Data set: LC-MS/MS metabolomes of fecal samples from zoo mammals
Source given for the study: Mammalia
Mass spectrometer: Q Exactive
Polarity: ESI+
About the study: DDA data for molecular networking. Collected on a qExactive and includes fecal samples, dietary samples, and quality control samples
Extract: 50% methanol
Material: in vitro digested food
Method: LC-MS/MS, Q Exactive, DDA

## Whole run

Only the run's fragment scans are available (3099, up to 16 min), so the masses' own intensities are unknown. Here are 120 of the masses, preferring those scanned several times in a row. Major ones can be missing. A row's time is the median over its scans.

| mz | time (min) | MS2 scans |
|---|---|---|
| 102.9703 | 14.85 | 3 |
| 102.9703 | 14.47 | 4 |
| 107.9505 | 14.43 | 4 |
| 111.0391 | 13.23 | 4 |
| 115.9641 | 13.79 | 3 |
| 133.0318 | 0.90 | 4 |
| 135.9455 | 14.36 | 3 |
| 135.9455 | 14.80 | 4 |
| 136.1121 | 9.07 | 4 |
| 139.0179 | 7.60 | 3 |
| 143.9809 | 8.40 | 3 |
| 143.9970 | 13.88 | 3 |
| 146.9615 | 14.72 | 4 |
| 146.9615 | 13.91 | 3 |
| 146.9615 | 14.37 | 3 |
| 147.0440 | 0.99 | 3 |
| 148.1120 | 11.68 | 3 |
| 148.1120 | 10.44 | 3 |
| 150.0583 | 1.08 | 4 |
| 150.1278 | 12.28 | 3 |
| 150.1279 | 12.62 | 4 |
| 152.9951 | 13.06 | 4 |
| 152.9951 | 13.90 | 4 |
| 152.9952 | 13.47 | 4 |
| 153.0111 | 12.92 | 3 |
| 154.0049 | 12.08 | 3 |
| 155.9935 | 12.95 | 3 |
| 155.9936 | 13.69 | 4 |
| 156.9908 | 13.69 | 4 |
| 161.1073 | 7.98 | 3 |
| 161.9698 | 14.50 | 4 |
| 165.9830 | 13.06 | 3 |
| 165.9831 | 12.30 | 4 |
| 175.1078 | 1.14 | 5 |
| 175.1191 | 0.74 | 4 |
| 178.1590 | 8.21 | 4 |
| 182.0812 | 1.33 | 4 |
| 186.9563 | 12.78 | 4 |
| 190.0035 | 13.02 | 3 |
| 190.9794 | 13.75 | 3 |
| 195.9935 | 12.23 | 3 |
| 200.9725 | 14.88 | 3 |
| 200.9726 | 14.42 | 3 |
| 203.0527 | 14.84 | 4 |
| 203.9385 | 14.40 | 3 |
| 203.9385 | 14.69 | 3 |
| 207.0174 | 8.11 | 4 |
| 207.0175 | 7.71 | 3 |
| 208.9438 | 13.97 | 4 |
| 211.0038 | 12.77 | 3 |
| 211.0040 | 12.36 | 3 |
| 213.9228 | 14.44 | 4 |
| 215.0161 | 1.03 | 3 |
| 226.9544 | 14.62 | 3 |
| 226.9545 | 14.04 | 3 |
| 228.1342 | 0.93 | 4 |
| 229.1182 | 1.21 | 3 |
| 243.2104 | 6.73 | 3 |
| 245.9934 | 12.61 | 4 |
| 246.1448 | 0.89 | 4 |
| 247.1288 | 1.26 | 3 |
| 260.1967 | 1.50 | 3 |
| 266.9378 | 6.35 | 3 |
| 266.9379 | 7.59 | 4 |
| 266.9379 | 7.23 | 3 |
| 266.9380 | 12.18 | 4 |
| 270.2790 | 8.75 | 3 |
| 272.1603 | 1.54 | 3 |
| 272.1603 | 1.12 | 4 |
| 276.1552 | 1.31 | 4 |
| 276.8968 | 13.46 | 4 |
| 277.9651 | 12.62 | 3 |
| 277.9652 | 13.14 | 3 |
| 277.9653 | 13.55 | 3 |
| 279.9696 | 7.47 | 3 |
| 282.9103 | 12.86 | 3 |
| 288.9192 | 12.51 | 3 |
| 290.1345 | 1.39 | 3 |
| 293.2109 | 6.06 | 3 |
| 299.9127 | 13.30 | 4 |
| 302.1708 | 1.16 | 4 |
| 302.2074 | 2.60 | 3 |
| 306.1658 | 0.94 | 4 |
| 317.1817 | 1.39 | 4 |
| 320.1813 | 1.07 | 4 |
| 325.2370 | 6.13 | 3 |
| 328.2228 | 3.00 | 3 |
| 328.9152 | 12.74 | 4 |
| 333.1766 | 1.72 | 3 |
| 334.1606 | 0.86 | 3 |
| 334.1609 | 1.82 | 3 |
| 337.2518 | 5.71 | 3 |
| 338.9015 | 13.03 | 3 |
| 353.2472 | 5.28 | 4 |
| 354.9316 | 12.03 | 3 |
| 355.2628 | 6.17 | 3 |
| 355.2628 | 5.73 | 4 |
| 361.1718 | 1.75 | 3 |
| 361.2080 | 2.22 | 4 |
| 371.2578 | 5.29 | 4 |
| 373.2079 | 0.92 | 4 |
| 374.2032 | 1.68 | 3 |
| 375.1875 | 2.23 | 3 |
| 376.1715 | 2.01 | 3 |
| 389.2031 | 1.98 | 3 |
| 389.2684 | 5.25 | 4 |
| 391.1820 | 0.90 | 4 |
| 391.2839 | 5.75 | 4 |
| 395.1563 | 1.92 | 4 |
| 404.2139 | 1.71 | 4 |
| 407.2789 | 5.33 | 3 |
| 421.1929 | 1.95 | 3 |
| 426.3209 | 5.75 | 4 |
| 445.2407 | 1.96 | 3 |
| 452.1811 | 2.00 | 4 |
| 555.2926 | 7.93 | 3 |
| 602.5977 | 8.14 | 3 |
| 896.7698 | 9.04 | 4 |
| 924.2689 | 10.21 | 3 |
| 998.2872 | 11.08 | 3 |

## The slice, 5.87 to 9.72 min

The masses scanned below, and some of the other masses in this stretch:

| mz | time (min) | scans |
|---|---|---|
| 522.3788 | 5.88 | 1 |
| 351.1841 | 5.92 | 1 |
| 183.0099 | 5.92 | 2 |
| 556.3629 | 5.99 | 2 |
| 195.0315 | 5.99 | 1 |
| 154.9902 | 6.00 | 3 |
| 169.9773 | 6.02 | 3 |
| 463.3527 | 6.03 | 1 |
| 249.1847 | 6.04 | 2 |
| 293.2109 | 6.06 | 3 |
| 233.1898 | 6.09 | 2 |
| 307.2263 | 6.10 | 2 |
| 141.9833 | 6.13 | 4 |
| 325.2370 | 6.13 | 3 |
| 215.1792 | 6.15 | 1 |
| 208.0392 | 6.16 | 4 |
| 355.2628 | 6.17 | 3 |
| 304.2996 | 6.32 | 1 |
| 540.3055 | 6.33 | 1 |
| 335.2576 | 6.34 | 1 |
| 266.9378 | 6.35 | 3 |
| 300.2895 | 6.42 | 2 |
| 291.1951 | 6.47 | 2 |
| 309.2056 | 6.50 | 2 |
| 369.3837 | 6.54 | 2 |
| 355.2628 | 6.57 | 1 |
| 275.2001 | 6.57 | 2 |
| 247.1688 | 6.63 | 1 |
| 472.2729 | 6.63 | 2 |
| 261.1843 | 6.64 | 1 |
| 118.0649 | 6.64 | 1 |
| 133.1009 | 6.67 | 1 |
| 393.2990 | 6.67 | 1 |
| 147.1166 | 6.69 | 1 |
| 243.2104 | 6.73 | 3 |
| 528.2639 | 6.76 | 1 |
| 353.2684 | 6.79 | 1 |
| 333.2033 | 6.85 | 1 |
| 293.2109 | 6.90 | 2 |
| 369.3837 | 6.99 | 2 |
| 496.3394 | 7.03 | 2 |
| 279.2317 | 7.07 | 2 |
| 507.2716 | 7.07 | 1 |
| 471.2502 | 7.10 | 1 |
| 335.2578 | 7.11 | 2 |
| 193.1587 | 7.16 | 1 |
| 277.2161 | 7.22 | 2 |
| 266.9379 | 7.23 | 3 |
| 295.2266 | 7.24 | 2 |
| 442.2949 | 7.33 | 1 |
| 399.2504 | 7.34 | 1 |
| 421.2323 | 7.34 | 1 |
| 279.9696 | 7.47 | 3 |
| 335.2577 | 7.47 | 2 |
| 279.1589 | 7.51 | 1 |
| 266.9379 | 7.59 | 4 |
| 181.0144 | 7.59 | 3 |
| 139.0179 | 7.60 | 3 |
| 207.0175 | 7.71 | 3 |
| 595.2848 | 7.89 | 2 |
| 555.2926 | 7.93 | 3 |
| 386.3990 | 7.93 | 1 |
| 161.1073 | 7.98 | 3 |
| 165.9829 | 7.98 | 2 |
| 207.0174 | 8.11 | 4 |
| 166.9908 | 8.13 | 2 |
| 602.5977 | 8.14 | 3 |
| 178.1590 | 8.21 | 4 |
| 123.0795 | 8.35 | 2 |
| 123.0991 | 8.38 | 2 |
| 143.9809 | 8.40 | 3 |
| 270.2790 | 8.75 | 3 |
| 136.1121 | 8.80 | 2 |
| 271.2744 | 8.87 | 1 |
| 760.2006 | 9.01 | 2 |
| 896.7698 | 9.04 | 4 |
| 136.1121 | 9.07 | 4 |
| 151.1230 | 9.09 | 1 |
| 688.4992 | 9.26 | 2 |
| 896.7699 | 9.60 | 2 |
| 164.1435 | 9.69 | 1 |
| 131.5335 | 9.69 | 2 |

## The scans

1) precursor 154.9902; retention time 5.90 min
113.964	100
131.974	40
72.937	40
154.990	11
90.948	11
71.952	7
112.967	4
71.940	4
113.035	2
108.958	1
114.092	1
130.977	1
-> Likely inorganic or metal-containing ion. Confidence 0.80.

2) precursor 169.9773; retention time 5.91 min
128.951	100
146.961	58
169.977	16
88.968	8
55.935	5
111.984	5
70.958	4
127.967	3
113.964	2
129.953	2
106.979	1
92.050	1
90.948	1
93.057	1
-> Likely inorganic or metal-containing ion. Confidence 0.80.

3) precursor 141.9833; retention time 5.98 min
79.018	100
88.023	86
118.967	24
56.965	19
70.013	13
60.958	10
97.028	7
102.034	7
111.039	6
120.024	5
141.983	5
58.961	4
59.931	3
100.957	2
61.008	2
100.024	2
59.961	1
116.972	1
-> Likely inorganic or metal-containing ion. A better scan would help confirm this. Confidence 0.78.

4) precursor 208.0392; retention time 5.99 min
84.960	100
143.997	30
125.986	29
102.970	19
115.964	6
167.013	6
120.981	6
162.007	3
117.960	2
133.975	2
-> Likely calcium adduct ion: CaC7H10N3O2+. Confidence 0.80.

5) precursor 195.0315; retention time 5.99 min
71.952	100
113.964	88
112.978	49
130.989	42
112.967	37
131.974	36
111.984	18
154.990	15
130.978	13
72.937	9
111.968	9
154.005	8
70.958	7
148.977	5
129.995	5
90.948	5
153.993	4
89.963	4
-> Likely inorganic or metal-containing ion. Confidence 0.80.

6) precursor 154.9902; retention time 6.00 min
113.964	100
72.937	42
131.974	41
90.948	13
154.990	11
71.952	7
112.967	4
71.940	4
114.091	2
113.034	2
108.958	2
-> Likely inorganic or metal-containing ion. Confidence 0.80.

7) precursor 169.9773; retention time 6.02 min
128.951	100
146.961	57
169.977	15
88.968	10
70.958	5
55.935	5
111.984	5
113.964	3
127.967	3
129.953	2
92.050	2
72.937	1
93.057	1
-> Likely inorganic or metal-containing ion. Confidence 0.80.

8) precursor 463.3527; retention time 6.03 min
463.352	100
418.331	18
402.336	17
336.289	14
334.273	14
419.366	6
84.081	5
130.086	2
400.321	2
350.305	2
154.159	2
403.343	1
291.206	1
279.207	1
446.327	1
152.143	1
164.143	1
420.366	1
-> Ion formula probably C27H47N2O4+. Confidence 0.64.
Peaks: 84.081 = C5H10N+; 130.086 = C6H12NO2+; 152.143 = C10H18N+; 154.159 = C10H20N+; 164.143 = C11H18N+; 279.207 = C16H27N2O2+ (C11H20O2 lost); 291.206 = C17H27N2O2+ (C10H20O2 lost); 334.273 = C21H36NO2+ (C6H11NO2 lost); 336.289 = C21H38NO2+ (C6H9NO2 lost); 350.305 = C22H40NO2+ (C5H7NO2 lost); 400.321 = C26H42NO2+ (CH5NO2 lost); 402.336 = C26H44NO2+ (CH3NO2 lost); 418.331 = C26H44NO3+ (CH3NO lost); 446.327 = C27H44NO4+ (NH3 lost); 463.352 = C27H47N2O4+ precursor

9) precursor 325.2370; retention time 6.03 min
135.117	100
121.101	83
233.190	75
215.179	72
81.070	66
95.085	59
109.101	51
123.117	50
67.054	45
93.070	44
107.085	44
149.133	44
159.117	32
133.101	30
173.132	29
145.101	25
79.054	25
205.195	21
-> Probably MG 16:3, C19H32O4, as [M+H]+. Confidence 0.87.
Peaks: 67.054 = C5H7+; 79.054 = C6H7+; 81.070 = C6H9+; 93.070 = C7H9+; 95.085 = C7H11+; 107.085 = C8H11+; 109.101 = C8H13+; 121.101 = C9H13+; 123.117 = C9H15+; 133.101 = C10H13+ (C9H20O4 lost); 135.117 = C10H15+ (C9H18O4 lost); 145.101 = C11H13+; 149.133 = C11H17+ (C8H16O4 lost); 159.117 = C12H15+; 173.132 = C13H17+; 205.195 = C15H25+ (C4H8O4 lost); 215.179 = C16H23+; 233.190 = C16H25O+ (C3H8O3 lost)

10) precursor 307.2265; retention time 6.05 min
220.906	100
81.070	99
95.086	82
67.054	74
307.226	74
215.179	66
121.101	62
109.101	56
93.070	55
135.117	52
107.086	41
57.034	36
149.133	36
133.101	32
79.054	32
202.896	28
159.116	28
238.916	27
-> Comes out with scan 9, and the two masses fit one molecule, C19H32O4, as [M+H]+ there and [M+H-H2O]+ here. So this ion is probably C19H31O3+.
Peaks: 57.034 = C3H5O+; 67.054 = C5H7+; 79.054 = C6H7+; 81.070 = C6H9+; 93.070 = C7H9+; 95.086 = C7H11+; 107.086 = C8H11+; 109.101 = C8H13+ (C11H18O3 lost); 121.101 = C9H13+ (C10H18O3 lost); 133.101 = C10H13+ (C9H18O3 lost); 135.117 = C10H15+ (C9H16O3 lost); 149.133 = C11H17+ (C8H14O3 lost); 159.116 = C12H15+ (C7H16O3 lost); 215.179 = C16H23+ (C3H8O3 lost); 307.226 = C19H31O3+ precursor

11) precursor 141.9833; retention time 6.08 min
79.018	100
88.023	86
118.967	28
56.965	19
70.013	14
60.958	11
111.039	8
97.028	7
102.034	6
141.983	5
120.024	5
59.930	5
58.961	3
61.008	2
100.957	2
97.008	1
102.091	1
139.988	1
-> Likely inorganic or metal-containing ion. A better scan would help confirm this. Confidence 0.78.

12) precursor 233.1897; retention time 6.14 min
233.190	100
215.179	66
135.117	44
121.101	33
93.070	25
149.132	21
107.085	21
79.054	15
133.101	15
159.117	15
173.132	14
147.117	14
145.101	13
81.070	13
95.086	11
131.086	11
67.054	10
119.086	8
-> Composition C16H25O+; not identified further. Confidence 1.00.
Peaks: 67.054 = C5H7+ (C11H18O lost); 79.054 = C6H7+ (C10H18O lost); 81.070 = C6H9+ (C10H16O lost); 93.070 = C7H9+ (C9H16O lost); 95.086 = C7H11+ (C9H14O lost); 107.085 = C8H11+ (C8H14O lost); 119.086 = C9H11+ (C7H14O lost); 121.101 = C9H13+ (C7H12O lost); 131.086 = C10H11+ (C6H14O lost); 133.101 = C10H13+ (C6H12O lost); 135.117 = C10H15+ (C6H10O lost); 145.101 = C11H13+ (C5H12O lost); 147.117 = C11H15+ (C5H10O lost); 149.132 = C11H17+ (C5H8O lost); 159.117 = C12H15+ (C4H10O lost); 173.132 = C13H17+ (C3H8O lost); 215.179 = C16H23+ (H2O lost); 233.190 = C16H25O+ precursor

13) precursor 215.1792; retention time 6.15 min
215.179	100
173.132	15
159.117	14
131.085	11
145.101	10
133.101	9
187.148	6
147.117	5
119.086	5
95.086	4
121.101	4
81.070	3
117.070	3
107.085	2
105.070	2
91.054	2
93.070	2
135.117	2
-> Composition C16H23+; not identified further. Confidence 1.00.
Peaks: 81.070 = C6H9+ (C10H14 lost); 91.054 = C7H7+ (C9H16 lost); 93.070 = C7H9+ (C9H14 lost); 95.086 = C7H11+ (C9H12 lost); 105.070 = C8H9+ (C8H14 lost); 107.085 = C8H11+ (C8H12 lost); 117.070 = C9H9+ (C7H14 lost); 119.086 = C9H11+ (C7H12 lost); 121.101 = C9H13+ (C7H10 lost); 131.085 = C10H11+ (C6H12 lost); 133.101 = C10H13+ (C6H10 lost); 135.117 = C10H15+ (C6H8 lost); 145.101 = C11H13+ (C5H10 lost); 147.117 = C11H15+ (C5H8 lost); 159.117 = C12H15+ (C4H8 lost); 173.132 = C13H17+ (C3H6 lost); 187.148 = C14H19+ (C2H4 lost); 215.179 = C16H23+ precursor

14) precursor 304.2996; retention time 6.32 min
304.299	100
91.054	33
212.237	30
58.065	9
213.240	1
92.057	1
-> Composition C21H38N+; not identified further. Confidence 1.00. Likely class: Benzene and substituted derivatives.
Peaks: 58.065 = C3H8N+; 91.054 = C7H7+; 212.237 = C14H30N+ (C7H8 lost); 304.299 = C21H38N+ precursor

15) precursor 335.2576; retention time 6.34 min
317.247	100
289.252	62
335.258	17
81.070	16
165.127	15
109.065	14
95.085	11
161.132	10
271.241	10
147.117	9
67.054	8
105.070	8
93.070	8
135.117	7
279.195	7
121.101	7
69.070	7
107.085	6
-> Level 3: related to the [M+H-H2O]+ ion of Prostaglandin A1, CCCCCC(O)C=CC1C=CC(=O)C1CCCCCCC(=O)O, with +CH4 (+16.0313 Da). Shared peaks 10, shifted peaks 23. Ion formula C21H35O3+. The formula is firmer than the structure.
Peaks: 67.054 = C5H7+; 69.070 = C5H9+; 81.070 = C6H9+; 93.070 = C7H9+; 95.085 = C7H11+; 105.070 = C8H9+; 107.085 = C8H11+; 109.065 = C7H9O+; 121.101 = C9H13+; 135.117 = C10H15+; 147.117 = C11H15+ (C10H20O3 lost); 161.132 = C12H17+ (C9H18O3 lost); 271.241 = C20H31+ (CH2O2 + H2O lost); 289.252 = C20H33O+ (CH2O2 lost); 317.247 = C21H33O2+ (H2O lost); 335.258 = C21H35O3+ precursor

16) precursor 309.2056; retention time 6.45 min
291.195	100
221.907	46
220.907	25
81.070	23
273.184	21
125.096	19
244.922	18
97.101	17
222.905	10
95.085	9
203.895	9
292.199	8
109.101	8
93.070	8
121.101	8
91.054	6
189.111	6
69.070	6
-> Composition C18H29O4+; not identified further. Confidence 0.99.
Peaks: 69.070 = C5H9+; 81.070 = C6H9+; 91.054 = C7H7+; 93.070 = C7H9+; 95.085 = C7H11+; 97.101 = C7H13+; 109.101 = C8H13+; 121.101 = C9H13+ (C9H16O4 lost); 125.096 = C8H13O+ (C10H16O3 lost); 189.111 = C9H17O4+ (C9H12 lost); 273.184 = C18H25O2+ (2 H2O lost); 291.195 = C18H27O3+ (H2O lost)

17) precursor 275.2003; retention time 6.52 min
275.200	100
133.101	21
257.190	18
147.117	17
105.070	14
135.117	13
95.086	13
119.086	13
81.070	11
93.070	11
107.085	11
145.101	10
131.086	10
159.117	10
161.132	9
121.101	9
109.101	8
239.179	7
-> Composition C18H27O2+; not identified further. Confidence 1.00. Likely class: Fatty Acyls.
Peaks: 81.070 = C6H9+ (C12H18O2 lost); 93.070 = C7H9+ (C11H18O2 lost); 95.086 = C7H11+ (C11H16O2 lost); 105.070 = C8H9+ (C10H18O2 lost); 107.085 = C8H11+ (C10H16O2 lost); 109.101 = C8H13+ (C10H14O2 lost); 119.086 = C9H11+ (C9H16O2 lost); 121.101 = C9H13+ (C9H14O2 lost); 131.086 = C10H11+ (C8H16O2 lost); 133.101 = C10H13+ (C8H14O2 lost); 135.117 = C10H15+ (C8H12O2 lost); 145.101 = C11H13+ (C7H14O2 lost); 147.117 = C11H15+ (C7H12O2 lost); 159.117 = C12H15+ (C6H12O2 lost); 161.132 = C12H17+ (C6H10O2 lost); 239.179 = C18H23+ (2 H2O lost); 257.190 = C18H25O+ (H2O lost); 275.200 = C18H27O2+ precursor

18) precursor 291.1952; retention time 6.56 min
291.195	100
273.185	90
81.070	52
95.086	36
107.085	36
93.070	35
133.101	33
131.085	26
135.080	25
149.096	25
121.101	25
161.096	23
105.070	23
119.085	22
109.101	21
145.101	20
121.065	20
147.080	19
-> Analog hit: FA 18:2;O3 | [M+H-2H2O]+ | delta -2.0157 | -H2. 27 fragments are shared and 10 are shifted. Ion formula C18H27O3+. The link is tentative.
Peaks: 81.070 = C6H9+; 93.070 = C7H9+ (C11H18O3 lost); 95.086 = C7H11+ (C11H16O3 lost); 105.070 = C8H9+ (C10H18O3 lost); 107.085 = C8H11+ (C10H16O3 lost); 109.101 = C8H13+ (C10H14O3 lost); 119.085 = C9H11+ (C9H16O3 lost); 121.065 = C8H9O+ (C10H18O2 lost); 121.101 = C9H13+ (C9H14O3 lost); 131.085 = C10H11+ (C8H16O3 lost); 133.101 = C10H13+ (C8H14O3 lost); 135.080 = C9H11O+ (C9H16O2 lost); 145.101 = C11H13+ (C7H14O3 lost); 147.080 = C10H11O+ (C8H16O2 lost); 149.096 = C10H13O+ (C8H14O2 lost); 161.096 = C11H13O+ (C7H14O2 lost); 273.185 = C18H25O2+ (H2O lost); 291.195 = C18H27O3+ precursor

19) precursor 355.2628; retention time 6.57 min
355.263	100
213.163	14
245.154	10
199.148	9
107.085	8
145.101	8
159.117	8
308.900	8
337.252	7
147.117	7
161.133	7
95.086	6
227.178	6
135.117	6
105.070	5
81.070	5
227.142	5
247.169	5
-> Composition C24H35O2+; not identified further. Confidence 1.00. Likely class: Steroids and steroid derivatives.
Peaks: 81.070 = C6H9+; 95.086 = C7H11+; 105.070 = C8H9+; 107.085 = C8H11+; 135.117 = C10H15+; 145.101 = C11H13+; 147.117 = C11H15+; 159.117 = C12H15+ (C12H20O2 lost); 161.133 = C12H17+ (C12H18O2 lost); 199.148 = C15H19+ (C9H16O2 lost); 213.163 = C16H21+ (C8H14O2 lost); 227.142 = C16H19O+ (C8H16O lost); 245.154 = C16H21O2+ (C8H14 lost); 247.169 = C16H23O2+ (C8H12 lost); 337.252 = C24H33O+ (H2O lost); 355.263 = C24H35O2+ precursor

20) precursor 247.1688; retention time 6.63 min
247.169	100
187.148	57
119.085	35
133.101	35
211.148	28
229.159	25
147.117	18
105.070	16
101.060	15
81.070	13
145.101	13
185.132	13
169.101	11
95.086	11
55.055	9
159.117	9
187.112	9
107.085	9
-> Composition C16H23O2+; not identified further. Confidence 1.00.
Peaks: 55.055 = C4H7+ (C12H16O2 lost); 81.070 = C6H9+ (C10H14O2 lost); 95.086 = C7H11+ (C9H12O2 lost); 101.060 = C5H9O2+ (C11H14 lost); 105.070 = C8H9+ (C8H14O2 lost); 107.085 = C8H11+ (C8H12O2 lost); 119.085 = C9H11+ (C7H12O2 lost); 133.101 = C10H13+ (C6H10O2 lost); 145.101 = C11H13+ (C5H10O2 lost); 147.117 = C11H15+ (C5H8O2 lost); 159.117 = C12H15+ (C4H8O2 lost); 169.101 = C13H13+; 185.132 = C14H17+ (C2H6O2 lost); 187.112 = C13H15O+ (C3H8O lost); 187.148 = C14H19+ (C2H4O2 lost); 211.148 = C16H19+ (2 H2O lost); 229.159 = C16H21O+ (H2O lost); 247.169 = C16H23O2+ precursor

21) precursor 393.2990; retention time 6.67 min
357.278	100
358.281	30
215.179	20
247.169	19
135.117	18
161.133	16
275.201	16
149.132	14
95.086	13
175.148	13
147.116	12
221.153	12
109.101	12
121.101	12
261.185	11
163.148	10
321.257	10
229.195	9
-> Neutral formula C24H40O4 ([M+H]+); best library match Deoxycholic acid, SMILES OC1CCC2(C)C(CCC3C2CC(O)C2(C)C(C(C)CCC(=O)O)CCC32)C1. Alternative with the same formula: CC(CCC(=O)O)C1CCC2C3CCC4C(O)C(O)CCC4(C)C3CCC12C.
Peaks: 95.086 = C7H11+; 109.101 = C8H13+; 121.101 = C9H13+; 135.117 = C10H15+; 147.116 = C11H15+; 149.132 = C11H17+; 161.133 = C12H17+; 163.148 = C12H19+; 175.148 = C13H19+; 215.179 = C16H23+ (C8H18O4 lost); 221.153 = C14H21O2+ (C10H20O2 lost); 229.195 = C17H25+ (C7H16O4 lost); 247.169 = C16H23O2+ (C8H18O2 lost); 261.185 = C17H25O2+ (C7H16O2 lost); 275.201 = C18H27O2+ (C6H14O2 lost); 321.257 = C24H33+; 357.278 = C24H37O2+ (2 H2O lost)

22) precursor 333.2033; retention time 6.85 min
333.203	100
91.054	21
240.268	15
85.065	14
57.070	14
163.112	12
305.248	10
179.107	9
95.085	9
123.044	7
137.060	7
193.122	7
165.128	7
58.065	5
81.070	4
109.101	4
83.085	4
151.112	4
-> Composition C18H30NaO4+; not identified further. Another ion of the same compound would help confirm this. Confidence 0.95.
Peaks: 57.070 = C4H9+; 81.070 = C6H9+; 83.085 = C6H11+; 85.065 = C5H9O+; 91.054 = C7H7+; 95.085 = C7H11+; 109.101 = C8H13+; 123.044 = C7H7O2+; 137.060 = C8H9O2+ (C10H21NaO2 lost); 151.112 = C10H15O+ (C8H15NaO3 lost); 163.112 = C11H15O+ (C7H15NaO3 lost); 165.128 = C11H17O+ (C7H13NaO3 lost); 179.107 = C11H15O2+ (C7H15NaO2 lost); 193.122 = C12H17O2+ (C6H13NaO2 lost); 333.203 = C18H30NaO4+ precursor

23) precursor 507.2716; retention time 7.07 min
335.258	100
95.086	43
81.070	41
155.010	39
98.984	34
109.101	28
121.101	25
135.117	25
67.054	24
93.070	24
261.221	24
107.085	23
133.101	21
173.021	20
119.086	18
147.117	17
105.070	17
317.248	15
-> [M+H]+ of LPG 18:3, C24H43O9P. Confidence 0.90.
Peaks: 67.054 = C5H7+; 81.070 = C6H9+; 93.070 = C7H9+; 95.086 = C7H11+; 98.984 = H4O4P+; 105.070 = C8H9+; 107.085 = C8H11+; 109.101 = C8H13+; 119.086 = C9H11+; 121.101 = C9H13+; 133.101 = C10H13+; 135.117 = C10H15+; 147.117 = C11H15+; 155.010 = C3H8O5P+; 173.021 = C3H10O6P+; 261.221 = C18H29O+; 317.248 = C21H33O2+; 335.258 = C21H35O3+ (C3H9O6P lost)

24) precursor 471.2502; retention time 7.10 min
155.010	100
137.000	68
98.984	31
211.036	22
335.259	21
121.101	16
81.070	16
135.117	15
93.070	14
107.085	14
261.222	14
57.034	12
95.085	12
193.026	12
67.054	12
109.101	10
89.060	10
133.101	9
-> Ion formula probably C24H40O7P+. Confidence 0.56.
Peaks: 57.034 = C3H5O+; 67.054 = C5H7+; 81.070 = C6H9+; 93.070 = C7H9+; 95.085 = C7H11+; 98.984 = H4O4P+; 107.085 = C8H11+; 109.101 = C8H13+; 121.101 = C9H13+; 133.101 = C10H13+; 135.117 = C10H15+; 137.000 = C3H6O4P+; 155.010 = C3H8O5P+; 193.026 = C6H10O5P+; 211.036 = C6H12O6P+; 261.222 = C18H29O+; 335.259 = C21H35O3+ (C3H5O4P lost)

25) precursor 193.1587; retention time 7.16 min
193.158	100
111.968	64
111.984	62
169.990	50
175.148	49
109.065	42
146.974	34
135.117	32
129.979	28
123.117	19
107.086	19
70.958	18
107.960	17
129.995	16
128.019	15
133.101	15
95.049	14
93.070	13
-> Ion formula probably C13H21O+. Much of the strong signal is not assigned to this ion.

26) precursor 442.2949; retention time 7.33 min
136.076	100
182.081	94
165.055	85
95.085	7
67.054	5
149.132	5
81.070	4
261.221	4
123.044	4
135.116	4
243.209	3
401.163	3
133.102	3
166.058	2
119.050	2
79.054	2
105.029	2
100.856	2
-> Ion C27H40NO4+, likely [M+H]+ of C27H39NO4; structure open. Confidence 0.97. Likely class: Carboxylic acids and derivatives.
Peaks: 67.054 = C5H7+; 81.070 = C6H9+; 95.085 = C7H11+; 136.076 = C8H10NO+; 149.132 = C11H17+; 165.055 = C9H9O3+; 182.081 = C9H12NO3+; 261.221 = C18H29O+ (C9H11NO3 lost)

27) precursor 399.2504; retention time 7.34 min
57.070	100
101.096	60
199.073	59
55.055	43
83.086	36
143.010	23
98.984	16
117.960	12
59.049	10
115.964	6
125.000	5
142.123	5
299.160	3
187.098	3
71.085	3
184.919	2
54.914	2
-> Putatively Tri(butoxyethyl)phosphate (C18H39O7P, [M+H]+): CCCCOCCOP(=O)(OCCOCCCC)OCCOCCCC.
Peaks: 55.055 = C4H7+; 57.070 = C4H9+; 59.049 = C3H7O+; 83.086 = C6H11+; 98.984 = H4O4P+; 101.096 = C6H13O+; 125.000 = C2H6O4P+; 143.010 = C2H8O5P+; 199.073 = C6H16O5P+

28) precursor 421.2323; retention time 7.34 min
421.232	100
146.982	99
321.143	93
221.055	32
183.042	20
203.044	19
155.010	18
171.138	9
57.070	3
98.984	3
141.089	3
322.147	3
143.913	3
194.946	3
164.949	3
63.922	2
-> Elutes with scan 27, and together they fit one molecule, C18H39O7P, as [M+H]+ there and [M+Na]+ here. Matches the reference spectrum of Tri(butoxyethyl)phosphate. Formula C18H39O7P, ion [M+Na]+, structure C(COP(=O)(OCCOCCCC)OCCOCCCC)OCCCC. (Organic acids and derivatives > Organic phosphoric acids and derivatives).
Peaks: 141.089 = C6H14NaO2+; 146.982 = C2H5NaO4P+; 203.044 = C6H13NaO4P+; 221.055 = C6H15NaO5P+; 321.143 = C12H27NaO6P+ (C6H12O lost); 421.232 = C18H39NaO7P+ precursor

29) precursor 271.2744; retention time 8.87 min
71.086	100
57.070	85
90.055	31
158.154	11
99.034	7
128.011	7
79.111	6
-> Ion C16H35N2O+, likely [M+H]+ of C16H34N2O; structure open. Confidence 0.91. Likely class: Organonitrogen compounds.
Ranked candidates for C16H34N2O [M+H]+: N,N-dioctylnitrous amide, CCCCCCCCN(CCCCCCCC)N=O 39%; N,N-bis(2-ethylhexyl)nitrous amide, CCCCC(CC)CN(CC(CC)CCCC)N=O 11%; something else 50%
Peaks: 57.070 = C4H9+; 71.086 = C5H11+; 158.154 = C9H20NO+ (C7H15N lost)

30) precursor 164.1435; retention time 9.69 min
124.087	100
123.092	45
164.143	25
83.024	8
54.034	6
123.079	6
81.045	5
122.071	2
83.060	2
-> Small ions: 54.034 C3H4N+. No confident formula. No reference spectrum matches.

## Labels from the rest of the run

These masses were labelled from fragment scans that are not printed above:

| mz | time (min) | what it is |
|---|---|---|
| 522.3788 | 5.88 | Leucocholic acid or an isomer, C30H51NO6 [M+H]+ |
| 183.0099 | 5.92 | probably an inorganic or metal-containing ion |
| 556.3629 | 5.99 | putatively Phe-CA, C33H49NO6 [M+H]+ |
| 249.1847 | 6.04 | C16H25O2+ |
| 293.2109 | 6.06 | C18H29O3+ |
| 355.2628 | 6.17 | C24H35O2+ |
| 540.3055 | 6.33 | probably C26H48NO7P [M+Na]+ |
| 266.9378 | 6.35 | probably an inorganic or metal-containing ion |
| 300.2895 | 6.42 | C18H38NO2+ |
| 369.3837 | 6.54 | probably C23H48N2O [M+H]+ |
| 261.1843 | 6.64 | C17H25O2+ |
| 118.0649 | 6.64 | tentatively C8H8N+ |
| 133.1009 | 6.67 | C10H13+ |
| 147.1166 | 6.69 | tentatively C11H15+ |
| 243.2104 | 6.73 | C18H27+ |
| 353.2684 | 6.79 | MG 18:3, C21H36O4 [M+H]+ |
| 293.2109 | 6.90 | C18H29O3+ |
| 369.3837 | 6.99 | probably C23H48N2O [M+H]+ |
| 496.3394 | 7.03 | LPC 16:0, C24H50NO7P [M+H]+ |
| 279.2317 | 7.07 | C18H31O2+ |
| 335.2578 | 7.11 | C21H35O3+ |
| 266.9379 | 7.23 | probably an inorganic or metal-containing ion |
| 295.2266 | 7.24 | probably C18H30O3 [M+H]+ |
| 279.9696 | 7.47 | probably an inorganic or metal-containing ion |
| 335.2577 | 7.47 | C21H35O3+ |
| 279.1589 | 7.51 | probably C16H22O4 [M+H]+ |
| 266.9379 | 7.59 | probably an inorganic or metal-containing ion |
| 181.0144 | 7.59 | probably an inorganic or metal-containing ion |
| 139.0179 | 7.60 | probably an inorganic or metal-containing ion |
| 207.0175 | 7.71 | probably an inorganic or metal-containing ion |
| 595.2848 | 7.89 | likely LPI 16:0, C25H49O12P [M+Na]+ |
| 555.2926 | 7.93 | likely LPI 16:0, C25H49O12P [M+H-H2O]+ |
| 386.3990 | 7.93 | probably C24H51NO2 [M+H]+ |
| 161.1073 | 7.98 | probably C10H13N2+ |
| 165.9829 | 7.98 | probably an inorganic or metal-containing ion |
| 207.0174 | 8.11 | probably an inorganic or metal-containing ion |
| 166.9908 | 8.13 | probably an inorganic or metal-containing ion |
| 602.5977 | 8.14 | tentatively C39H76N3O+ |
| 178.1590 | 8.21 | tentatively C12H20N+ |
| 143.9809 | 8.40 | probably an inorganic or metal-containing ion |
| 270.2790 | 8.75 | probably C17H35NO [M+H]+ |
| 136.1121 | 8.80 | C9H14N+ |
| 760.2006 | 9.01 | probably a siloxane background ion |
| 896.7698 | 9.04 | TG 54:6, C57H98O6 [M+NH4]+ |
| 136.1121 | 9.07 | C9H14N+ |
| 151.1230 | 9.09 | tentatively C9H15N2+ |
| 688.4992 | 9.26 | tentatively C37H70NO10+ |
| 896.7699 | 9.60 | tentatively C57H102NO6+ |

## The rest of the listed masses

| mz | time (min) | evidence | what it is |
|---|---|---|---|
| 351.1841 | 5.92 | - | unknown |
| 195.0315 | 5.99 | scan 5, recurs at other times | probably an inorganic or metal-containing ion (perhaps background, or a peak's tail) |
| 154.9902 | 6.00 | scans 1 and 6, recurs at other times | probably an inorganic or metal-containing ion (perhaps background, or a peak's tail) |
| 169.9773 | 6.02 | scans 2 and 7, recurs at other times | probably an inorganic or metal-containing ion (perhaps background, or a peak's tail) |
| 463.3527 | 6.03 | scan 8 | tentatively C27H47N2O4+ |
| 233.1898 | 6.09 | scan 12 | C16H25O+ |
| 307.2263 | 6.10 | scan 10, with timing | probably [M+H-H2O]+ of the molecule that gives 325.2370 (likely MG 16:3) |
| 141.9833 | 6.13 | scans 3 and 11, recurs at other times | probably an inorganic or metal-containing ion (perhaps background, or a peak's tail) |
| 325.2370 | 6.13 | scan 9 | likely MG 16:3, C19H32O4 [M+H]+ |
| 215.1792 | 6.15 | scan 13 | C16H23+ |
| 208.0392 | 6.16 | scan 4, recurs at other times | probably a calcium adduct ion (perhaps background, or a peak's tail) |
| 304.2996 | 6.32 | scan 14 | C21H38N+ |
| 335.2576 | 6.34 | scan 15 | C21H35O3+ |
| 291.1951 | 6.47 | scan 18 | C18H27O3+ |
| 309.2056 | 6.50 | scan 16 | C18H29O4+ |
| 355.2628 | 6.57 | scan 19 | C24H35O2+ |
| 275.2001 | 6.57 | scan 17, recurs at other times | C18H27O2+ (perhaps background, or a peak's tail) |
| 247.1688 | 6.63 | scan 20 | C16H23O2+ |
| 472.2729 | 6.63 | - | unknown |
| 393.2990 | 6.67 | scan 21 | putatively Deoxycholic acid or an isomer, C24H40O4 [M+H]+ |
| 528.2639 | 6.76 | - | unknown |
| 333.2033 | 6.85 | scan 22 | probably C18H30NaO4+ |
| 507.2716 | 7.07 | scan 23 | LPG 18:3, C24H43O9P [M+H]+ |
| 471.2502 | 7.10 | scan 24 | tentatively C24H40O7P+ |
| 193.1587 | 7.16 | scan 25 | tentatively C13H21O+ (the spectrum may be mixed) |
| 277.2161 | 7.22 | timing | probably [M+H-H2O]+ of the molecule that gives 295.2266 (C18H30O3) |
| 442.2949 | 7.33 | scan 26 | probably C27H39NO4 [M+H]+ |
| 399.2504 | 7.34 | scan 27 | putatively Tri(butoxyethyl)phosphate, C18H39O7P [M+H]+, usually a lab contaminant |
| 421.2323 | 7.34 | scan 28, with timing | probably [M+Na]+ of the molecule that gives 399.2504 (putatively Tri(butoxyethyl)phosphate), usually a lab contaminant |
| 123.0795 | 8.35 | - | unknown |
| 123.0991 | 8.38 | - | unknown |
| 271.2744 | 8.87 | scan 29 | probably C16H34N2O [M+H]+ |
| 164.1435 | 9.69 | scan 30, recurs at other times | unknown (perhaps background, or a peak's tail) |
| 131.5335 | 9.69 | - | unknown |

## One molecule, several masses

- At 6.13 min, 2 masses probably come from one molecule, likely MG 16:3 (C19H32O4): 325.2370 [M+H]+ and 307.2263 [M+H-H2O]+.
- At 7.24 min, 2 masses probably come from one molecule, C18H30O3: 295.2266 [M+H]+ and 277.2161 [M+H-H2O]+.
- At 7.34 min, 2 masses probably come from one molecule, putatively Tri(butoxyethyl)phosphate (C18H39O7P), usually a lab contaminant: 399.2504 [M+H]+ and 421.2323 [M+Na]+.